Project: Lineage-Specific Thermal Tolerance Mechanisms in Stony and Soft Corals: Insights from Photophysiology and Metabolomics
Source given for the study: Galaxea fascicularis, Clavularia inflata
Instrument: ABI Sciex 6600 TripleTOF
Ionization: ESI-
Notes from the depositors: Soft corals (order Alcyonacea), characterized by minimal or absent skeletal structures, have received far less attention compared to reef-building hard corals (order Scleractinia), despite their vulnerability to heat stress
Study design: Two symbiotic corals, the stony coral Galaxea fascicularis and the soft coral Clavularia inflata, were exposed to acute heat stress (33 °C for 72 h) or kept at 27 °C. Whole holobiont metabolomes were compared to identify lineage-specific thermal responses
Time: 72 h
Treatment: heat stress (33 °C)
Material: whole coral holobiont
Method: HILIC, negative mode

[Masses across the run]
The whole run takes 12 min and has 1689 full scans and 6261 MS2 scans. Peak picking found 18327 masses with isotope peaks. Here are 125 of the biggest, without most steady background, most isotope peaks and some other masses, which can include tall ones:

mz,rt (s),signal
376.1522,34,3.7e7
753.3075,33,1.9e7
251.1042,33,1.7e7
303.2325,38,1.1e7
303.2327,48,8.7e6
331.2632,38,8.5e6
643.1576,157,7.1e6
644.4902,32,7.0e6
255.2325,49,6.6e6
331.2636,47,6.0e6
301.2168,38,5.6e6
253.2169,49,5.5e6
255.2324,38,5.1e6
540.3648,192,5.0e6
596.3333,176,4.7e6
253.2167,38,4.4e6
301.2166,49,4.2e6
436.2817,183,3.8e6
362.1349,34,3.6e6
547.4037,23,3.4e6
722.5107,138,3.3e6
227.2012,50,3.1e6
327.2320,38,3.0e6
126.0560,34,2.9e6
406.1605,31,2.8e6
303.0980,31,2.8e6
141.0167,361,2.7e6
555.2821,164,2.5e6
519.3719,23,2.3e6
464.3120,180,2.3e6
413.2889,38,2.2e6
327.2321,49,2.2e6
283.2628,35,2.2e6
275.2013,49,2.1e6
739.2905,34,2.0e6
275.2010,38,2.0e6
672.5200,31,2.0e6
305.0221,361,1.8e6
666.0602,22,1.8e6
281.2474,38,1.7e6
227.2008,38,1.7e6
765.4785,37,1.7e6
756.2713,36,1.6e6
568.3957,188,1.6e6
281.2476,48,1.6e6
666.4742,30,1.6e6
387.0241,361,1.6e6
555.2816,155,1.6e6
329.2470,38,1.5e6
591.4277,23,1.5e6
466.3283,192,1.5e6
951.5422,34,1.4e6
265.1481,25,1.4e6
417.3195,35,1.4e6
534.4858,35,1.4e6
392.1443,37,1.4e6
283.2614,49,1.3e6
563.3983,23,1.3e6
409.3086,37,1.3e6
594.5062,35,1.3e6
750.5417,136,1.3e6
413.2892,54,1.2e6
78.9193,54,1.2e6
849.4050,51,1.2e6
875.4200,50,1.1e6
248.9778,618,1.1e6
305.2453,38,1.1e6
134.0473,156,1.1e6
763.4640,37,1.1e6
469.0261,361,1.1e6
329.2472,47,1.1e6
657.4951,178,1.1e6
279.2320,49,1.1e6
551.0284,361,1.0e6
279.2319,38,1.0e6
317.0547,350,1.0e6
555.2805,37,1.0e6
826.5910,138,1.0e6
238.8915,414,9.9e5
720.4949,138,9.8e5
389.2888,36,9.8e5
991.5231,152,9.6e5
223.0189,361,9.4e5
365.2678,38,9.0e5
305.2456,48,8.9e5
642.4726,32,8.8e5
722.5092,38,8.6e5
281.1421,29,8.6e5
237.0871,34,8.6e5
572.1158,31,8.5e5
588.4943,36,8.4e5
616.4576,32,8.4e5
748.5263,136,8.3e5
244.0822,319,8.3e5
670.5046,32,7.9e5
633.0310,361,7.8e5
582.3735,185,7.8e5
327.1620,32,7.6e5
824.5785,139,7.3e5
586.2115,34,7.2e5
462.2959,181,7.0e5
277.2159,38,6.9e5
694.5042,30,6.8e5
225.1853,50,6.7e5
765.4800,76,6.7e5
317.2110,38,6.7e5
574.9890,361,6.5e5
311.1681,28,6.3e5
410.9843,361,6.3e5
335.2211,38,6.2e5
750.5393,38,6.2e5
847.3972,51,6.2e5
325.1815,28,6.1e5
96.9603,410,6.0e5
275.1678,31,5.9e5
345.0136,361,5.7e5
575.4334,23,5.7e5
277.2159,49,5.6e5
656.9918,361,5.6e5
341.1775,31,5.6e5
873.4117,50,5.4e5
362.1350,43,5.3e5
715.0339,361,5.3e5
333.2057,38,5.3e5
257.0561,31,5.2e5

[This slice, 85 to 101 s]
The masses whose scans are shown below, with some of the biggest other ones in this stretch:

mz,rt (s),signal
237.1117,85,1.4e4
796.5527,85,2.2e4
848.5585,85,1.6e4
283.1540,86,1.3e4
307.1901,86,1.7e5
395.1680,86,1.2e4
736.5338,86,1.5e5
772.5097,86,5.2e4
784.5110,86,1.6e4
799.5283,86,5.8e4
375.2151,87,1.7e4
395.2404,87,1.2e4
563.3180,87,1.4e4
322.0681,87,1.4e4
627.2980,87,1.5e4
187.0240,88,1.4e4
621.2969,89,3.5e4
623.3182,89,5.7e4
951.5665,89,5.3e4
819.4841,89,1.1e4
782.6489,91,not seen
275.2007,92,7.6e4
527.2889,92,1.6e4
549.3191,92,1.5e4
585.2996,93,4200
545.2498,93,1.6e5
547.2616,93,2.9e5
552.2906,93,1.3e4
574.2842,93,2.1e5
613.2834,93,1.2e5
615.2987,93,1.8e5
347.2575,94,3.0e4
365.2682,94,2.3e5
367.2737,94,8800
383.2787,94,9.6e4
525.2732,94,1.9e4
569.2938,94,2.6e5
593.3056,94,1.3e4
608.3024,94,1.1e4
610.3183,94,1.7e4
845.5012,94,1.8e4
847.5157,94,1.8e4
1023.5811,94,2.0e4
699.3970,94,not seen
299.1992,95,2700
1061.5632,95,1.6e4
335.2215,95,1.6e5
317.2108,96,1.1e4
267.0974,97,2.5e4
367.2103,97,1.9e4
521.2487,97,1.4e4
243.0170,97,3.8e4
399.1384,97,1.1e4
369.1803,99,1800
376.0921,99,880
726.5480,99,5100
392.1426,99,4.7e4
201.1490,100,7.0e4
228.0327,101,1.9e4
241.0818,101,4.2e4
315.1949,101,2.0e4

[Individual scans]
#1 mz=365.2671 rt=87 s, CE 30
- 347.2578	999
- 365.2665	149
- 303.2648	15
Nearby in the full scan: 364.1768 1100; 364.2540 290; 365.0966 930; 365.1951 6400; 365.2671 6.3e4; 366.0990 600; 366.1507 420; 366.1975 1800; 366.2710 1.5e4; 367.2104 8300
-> C22H37O4-; most likely C22H38O4 as [M-H]-. No structure assigned. Class: Fatty Acyls.

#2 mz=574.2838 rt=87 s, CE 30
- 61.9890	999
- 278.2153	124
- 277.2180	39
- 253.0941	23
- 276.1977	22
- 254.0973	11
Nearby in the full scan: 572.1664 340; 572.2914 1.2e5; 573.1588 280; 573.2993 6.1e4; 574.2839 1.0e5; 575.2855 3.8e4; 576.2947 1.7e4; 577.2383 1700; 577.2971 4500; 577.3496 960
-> Formula candidates: C31H44NO7S-, score 0.21. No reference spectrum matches.

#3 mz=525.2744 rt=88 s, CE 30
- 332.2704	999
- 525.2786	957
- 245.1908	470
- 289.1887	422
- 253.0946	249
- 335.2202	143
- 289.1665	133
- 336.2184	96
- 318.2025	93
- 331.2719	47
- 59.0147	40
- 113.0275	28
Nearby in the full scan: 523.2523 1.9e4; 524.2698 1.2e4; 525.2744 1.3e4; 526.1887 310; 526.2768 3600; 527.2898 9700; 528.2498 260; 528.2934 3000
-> Formula candidates: C21H41N4O11-, score 0.10. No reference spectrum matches.

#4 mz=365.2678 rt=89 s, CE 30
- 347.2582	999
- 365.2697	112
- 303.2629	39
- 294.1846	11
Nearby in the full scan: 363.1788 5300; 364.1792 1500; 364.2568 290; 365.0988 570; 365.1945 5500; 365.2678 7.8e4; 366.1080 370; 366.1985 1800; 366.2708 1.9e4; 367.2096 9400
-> C22H37O4-; most likely C22H38O4 as [M-H]-. No structure assigned. Class: Fatty Acyls.

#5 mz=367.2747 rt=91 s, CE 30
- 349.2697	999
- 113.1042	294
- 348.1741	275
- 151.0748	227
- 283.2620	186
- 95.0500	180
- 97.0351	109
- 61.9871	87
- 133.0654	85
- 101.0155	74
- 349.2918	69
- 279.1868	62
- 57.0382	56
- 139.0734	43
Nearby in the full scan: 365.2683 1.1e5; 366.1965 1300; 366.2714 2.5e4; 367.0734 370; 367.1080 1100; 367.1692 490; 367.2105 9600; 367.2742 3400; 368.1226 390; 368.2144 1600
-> Best ion formula, uncertain: C22H37O4-. What was isolated is the M+2 isotope of that ion. The spectrum may be mixed.

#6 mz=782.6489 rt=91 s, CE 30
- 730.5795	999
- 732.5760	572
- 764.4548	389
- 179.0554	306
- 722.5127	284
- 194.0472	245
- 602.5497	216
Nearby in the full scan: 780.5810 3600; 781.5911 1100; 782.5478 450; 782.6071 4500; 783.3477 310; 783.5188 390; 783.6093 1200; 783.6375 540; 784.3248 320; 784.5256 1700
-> Fragments: 602.5497 C39H72NO3-, 179.0554 C6H11O6-. Best ion formula, uncertain: C46H88NO8-.

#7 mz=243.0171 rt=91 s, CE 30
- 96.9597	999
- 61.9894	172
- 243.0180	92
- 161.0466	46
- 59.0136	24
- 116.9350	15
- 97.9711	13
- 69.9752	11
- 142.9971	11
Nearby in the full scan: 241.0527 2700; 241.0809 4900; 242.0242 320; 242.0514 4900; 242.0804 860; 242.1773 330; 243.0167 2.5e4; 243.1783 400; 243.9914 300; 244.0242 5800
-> Ion formula C6H11O8S-; adduct and structure open.

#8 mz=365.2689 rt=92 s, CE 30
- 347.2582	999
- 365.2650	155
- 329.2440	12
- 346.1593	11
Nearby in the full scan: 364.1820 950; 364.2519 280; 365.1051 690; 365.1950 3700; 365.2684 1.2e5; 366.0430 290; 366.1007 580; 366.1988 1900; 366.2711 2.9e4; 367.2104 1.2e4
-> Ion formula C22H37O4-; adduct and structure open.

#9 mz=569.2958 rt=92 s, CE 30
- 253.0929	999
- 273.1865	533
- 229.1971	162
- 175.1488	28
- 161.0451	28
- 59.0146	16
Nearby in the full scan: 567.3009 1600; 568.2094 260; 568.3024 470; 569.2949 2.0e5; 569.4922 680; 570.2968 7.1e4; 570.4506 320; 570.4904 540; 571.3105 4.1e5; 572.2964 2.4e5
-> Tentatively the lipid MGMG 18:5 (C27H42O9, [M+CH3COO]-).

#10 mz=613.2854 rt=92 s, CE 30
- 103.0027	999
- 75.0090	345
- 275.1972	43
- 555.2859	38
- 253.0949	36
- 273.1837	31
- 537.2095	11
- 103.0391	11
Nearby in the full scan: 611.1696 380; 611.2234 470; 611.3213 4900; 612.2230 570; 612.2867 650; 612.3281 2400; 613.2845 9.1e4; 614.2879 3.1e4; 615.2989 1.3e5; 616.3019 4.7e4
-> Fragments with one fitting formula: 103.0027 C3H3O4-, 75.0090 C2H3O3-. Formula candidates: C31H41N4O9-, score 0.08. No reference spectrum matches.

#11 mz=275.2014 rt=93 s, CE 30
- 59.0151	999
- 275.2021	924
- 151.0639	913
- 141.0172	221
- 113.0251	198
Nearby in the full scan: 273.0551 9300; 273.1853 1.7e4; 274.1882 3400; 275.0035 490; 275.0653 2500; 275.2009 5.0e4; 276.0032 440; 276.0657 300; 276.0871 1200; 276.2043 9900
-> Best ion formula, uncertain: C18H27O2-. This scan alone may not settle the call.

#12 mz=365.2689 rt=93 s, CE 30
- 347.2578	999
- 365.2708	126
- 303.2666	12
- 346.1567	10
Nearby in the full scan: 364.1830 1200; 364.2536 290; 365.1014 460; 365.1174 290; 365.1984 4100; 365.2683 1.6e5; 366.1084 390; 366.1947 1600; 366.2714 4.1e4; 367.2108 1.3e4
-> C22H37O4-; most likely C22H38O4 as [M-H]-. No structure assigned. Class: Fatty Acyls.

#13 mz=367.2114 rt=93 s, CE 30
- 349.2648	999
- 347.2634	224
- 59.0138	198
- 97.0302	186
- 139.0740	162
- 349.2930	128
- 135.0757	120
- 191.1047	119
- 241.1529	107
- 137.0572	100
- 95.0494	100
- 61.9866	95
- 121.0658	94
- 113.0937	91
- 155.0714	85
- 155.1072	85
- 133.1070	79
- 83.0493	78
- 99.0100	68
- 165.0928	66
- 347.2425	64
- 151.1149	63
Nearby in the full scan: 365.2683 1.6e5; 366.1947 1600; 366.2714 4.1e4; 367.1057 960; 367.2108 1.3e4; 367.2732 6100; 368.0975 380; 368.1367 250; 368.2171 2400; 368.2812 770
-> Best ion formula, uncertain: C20H31O6-. Some main peaks are unassigned, so the spectrum may be mixed.

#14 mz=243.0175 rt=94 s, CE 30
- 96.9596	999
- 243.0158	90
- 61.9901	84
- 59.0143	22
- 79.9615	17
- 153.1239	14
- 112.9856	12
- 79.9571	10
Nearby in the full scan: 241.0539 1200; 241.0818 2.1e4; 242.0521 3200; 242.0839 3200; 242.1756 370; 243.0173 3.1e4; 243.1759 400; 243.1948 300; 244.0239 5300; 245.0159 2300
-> C6H11O8S-; most likely C6H12O8S as [M-H]-. No structure assigned.
Candidates for C6H12O8S [M-H]-, with the chance of each:
CC1OC(OS(=O)(=O)O)C(O)C(O)C1O (12%)
CC1OC(O)C(O)C(OS(=O)(=O)O)C1O (7%)
[(2S)-3,4,5-trihydroxyoxan-2-yl]methyl hydrogen sulfate, O=S(=O)(O)OCC1OCC(O)C(O)C1O (6%)
CC(OS(=O)(=O)O)C(O)C(O)C(O)C=O (5%)
not listed (70%)

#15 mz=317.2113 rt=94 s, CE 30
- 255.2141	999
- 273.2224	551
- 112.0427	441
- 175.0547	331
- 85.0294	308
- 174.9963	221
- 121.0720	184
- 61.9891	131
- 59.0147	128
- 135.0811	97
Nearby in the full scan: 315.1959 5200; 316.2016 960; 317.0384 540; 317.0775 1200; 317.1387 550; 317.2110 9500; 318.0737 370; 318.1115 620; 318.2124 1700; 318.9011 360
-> Losses from the precursor: CO2 to 273.2224. Ion formula C20H29O3-; adduct and structure open.

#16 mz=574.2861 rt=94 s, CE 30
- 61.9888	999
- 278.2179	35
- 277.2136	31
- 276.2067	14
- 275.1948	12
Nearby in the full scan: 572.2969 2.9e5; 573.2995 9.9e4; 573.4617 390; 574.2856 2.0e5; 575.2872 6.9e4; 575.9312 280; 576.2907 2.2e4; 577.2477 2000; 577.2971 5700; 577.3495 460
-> Formula: undetermined. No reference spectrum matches.

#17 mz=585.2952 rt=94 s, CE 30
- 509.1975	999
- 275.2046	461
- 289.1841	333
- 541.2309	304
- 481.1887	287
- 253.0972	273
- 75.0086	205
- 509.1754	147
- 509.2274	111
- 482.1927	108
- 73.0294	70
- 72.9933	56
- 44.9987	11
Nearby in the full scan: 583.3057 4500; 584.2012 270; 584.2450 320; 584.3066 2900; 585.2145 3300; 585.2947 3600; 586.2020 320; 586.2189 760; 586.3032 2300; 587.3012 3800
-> Fragments with one fitting formula: 75.0086 C2H3O3-, 73.0294 C3H5O2-, 72.9933 C2HO3-. Formula: undetermined. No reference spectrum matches. The spectrum may be mixed.

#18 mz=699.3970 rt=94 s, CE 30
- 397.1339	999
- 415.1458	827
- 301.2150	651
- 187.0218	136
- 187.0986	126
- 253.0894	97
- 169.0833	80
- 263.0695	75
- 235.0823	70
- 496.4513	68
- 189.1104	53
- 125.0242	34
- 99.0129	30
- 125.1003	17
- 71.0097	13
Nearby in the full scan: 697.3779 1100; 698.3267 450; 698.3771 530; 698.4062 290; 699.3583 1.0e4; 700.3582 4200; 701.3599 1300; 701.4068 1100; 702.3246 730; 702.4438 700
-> [M+HCOO]- of C35H58O11; best candidate, uncertain: Filipin III, CCCCCC(O)C1C(=O)OC(C)C(O)C=CC=CC=CC=CC=C(C)C(O)CC(O)CC(O)CC(O)CC(O)CC(O)CC1O.
Candidates for C35H58O11 [M+HCOO]-, with the chance of each:
Filipin III, CCCCCC(O)C1C(=O)OC(C)C(O)C=CC=CC=CC=CC=C(C)C(O)CC(O)CC(O)CC(O)CC(O)CC(O)CC1O (67%)
not listed (33%)

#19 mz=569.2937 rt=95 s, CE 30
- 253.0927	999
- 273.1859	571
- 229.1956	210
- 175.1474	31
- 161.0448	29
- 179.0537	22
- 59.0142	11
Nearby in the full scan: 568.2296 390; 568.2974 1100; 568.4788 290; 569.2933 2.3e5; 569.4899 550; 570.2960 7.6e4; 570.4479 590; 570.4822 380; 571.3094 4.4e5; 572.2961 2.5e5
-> Tentatively the lipid MGMG 18:5 (C27H42O9, [M+CH3COO]-).

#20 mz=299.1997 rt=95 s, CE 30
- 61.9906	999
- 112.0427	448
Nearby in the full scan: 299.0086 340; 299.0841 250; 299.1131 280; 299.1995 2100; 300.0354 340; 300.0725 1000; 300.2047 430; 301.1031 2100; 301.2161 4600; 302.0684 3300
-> Best ion formula, uncertain: C20H27O2-. Another ion of the same compound would help confirm this. Some main peaks are unassigned, so the spectrum may be mixed.

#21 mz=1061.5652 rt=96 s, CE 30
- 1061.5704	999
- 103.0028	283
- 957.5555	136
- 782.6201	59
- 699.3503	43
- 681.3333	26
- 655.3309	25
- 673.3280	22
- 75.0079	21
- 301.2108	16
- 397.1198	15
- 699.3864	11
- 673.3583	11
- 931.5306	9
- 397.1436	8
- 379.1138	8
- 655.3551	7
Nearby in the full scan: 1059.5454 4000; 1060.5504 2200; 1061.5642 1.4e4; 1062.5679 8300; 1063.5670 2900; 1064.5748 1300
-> Fragments with one fitting formula: 103.0028 C3H3O4-, 75.0079 C2H3O3-. Formula: undetermined. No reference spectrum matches.

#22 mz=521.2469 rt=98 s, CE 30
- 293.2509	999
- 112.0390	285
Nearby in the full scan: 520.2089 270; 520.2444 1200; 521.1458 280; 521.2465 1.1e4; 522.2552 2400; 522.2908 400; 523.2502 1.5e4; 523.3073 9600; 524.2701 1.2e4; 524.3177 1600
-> C22H41F3O8P-; most likely C20H41O6P as [M+CF3COO]-. No structure assigned. Another ion of the same compound would help confirm this.

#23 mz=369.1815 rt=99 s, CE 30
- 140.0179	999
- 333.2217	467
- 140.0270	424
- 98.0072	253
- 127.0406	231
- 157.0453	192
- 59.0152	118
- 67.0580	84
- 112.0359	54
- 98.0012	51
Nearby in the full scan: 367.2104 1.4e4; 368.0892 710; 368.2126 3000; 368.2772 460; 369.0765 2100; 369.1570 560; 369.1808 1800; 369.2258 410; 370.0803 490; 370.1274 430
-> Best ion formula, uncertain: C20H30ClO4-. Another ion of the same compound would help confirm this. Some main peaks are unassigned, so the spectrum may be mixed. The spectrum may be mixed.

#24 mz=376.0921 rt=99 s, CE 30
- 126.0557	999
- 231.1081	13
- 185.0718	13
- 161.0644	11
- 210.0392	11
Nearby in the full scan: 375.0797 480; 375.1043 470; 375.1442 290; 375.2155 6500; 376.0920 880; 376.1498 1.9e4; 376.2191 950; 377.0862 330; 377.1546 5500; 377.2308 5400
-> Formula candidates: C15H17F3N3O3S-, score 0.63. If right, neutral C15H18F3N3O3S, [M-H]-. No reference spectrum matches. The spectrum may be mixed.

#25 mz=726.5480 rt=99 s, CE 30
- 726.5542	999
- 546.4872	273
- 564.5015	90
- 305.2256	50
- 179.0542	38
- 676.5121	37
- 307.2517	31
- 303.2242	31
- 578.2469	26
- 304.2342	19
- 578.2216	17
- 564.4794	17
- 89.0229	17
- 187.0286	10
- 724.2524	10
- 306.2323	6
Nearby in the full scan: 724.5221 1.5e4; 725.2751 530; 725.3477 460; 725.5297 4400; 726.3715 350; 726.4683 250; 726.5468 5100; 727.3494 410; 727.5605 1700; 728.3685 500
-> C41H76NO9-; most likely C41H77NO9 as [M-H]-. No structure assigned.

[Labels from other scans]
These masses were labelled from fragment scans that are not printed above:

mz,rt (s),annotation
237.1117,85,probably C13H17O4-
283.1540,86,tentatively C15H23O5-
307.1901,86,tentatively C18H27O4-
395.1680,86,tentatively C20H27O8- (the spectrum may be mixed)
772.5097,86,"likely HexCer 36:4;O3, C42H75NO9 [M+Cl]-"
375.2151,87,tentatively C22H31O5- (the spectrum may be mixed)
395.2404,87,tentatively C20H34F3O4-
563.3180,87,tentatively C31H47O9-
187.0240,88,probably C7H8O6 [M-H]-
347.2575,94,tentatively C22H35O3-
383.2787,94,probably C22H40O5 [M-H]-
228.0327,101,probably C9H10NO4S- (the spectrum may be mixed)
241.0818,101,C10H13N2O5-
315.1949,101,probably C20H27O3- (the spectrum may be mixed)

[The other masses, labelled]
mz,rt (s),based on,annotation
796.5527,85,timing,probably [M+CH3COO]- of the molecule that gives 772.5097 (likely HexCer 36:4;O3)
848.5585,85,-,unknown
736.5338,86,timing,probably [M-H]- of the molecule that gives 772.5097 (likely HexCer 36:4;O3)
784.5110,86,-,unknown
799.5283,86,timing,probably [M+NO3]- of the molecule that gives 772.5097 (likely HexCer 36:4;O3)
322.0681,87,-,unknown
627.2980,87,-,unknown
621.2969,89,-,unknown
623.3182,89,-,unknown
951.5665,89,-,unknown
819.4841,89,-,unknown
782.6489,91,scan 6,"tentatively C46H88NO8- (not in the survey scan, so doubtful)"
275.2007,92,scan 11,tentatively C18H27O2-
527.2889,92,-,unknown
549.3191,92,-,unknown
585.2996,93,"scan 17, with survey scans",probably an isotope peak of 583.3074
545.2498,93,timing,probably [M+Cl]- of the molecule that gives 569.2938 (tentatively MGMG 18:5)
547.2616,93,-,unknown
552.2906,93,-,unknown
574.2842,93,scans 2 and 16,unknown
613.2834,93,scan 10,unknown
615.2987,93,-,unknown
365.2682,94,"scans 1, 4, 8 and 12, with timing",probably [M-H-H2O]- of the molecule that gives 383.2787 (C22H40O5)
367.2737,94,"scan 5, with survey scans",probably an isotope peak of 365.2682
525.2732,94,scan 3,unknown
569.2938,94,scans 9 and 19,"tentatively MGMG 18:5, C27H42O9 [M+CH3COO]-"
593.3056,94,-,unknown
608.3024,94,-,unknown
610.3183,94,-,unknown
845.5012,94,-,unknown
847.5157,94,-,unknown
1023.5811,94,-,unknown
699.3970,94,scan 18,"tentatively Filipin III, C35H58O11 [M+HCOO]- (not in the survey scan, so doubtful)"
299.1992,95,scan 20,tentatively C20H27O2- (the spectrum may be mixed)
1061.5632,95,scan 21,unknown
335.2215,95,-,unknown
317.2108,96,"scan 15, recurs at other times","probably C20H29O3- (perhaps background, or a peak's tail)"
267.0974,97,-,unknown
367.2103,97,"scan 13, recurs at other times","tentatively C20H31O6- (the spectrum may be mixed) (perhaps background, or a peak's tail)"
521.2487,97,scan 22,probably C20H41O6P [M+CF3COO]-
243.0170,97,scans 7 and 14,probably C6H12O8S [M-H]-
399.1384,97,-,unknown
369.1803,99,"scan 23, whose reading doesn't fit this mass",unknown
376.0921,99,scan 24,unknown
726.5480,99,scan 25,probably C41H77NO9 [M-H]-
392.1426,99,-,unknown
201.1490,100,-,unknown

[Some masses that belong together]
- At 86 s, 4 masses probably come from one molecule, likely HexCer 36:4;O3 (C42H75NO9): 772.5097 [M+Cl]-, 736.5338 [M-H]-, 796.5527 [M+CH3COO]- and 799.5283 [M+NO3]-.
- At 94 s, 2 masses probably come from one molecule, tentatively MGMG 18:5 (C27H42O9): 569.2938 [M+CH3COO]- and 545.2498 [M+Cl]-.
- At 94 s, 2 masses probably come from one molecule, C22H40O5: 383.2787 [M-H]- and 365.2682 [M-H-H2O]-.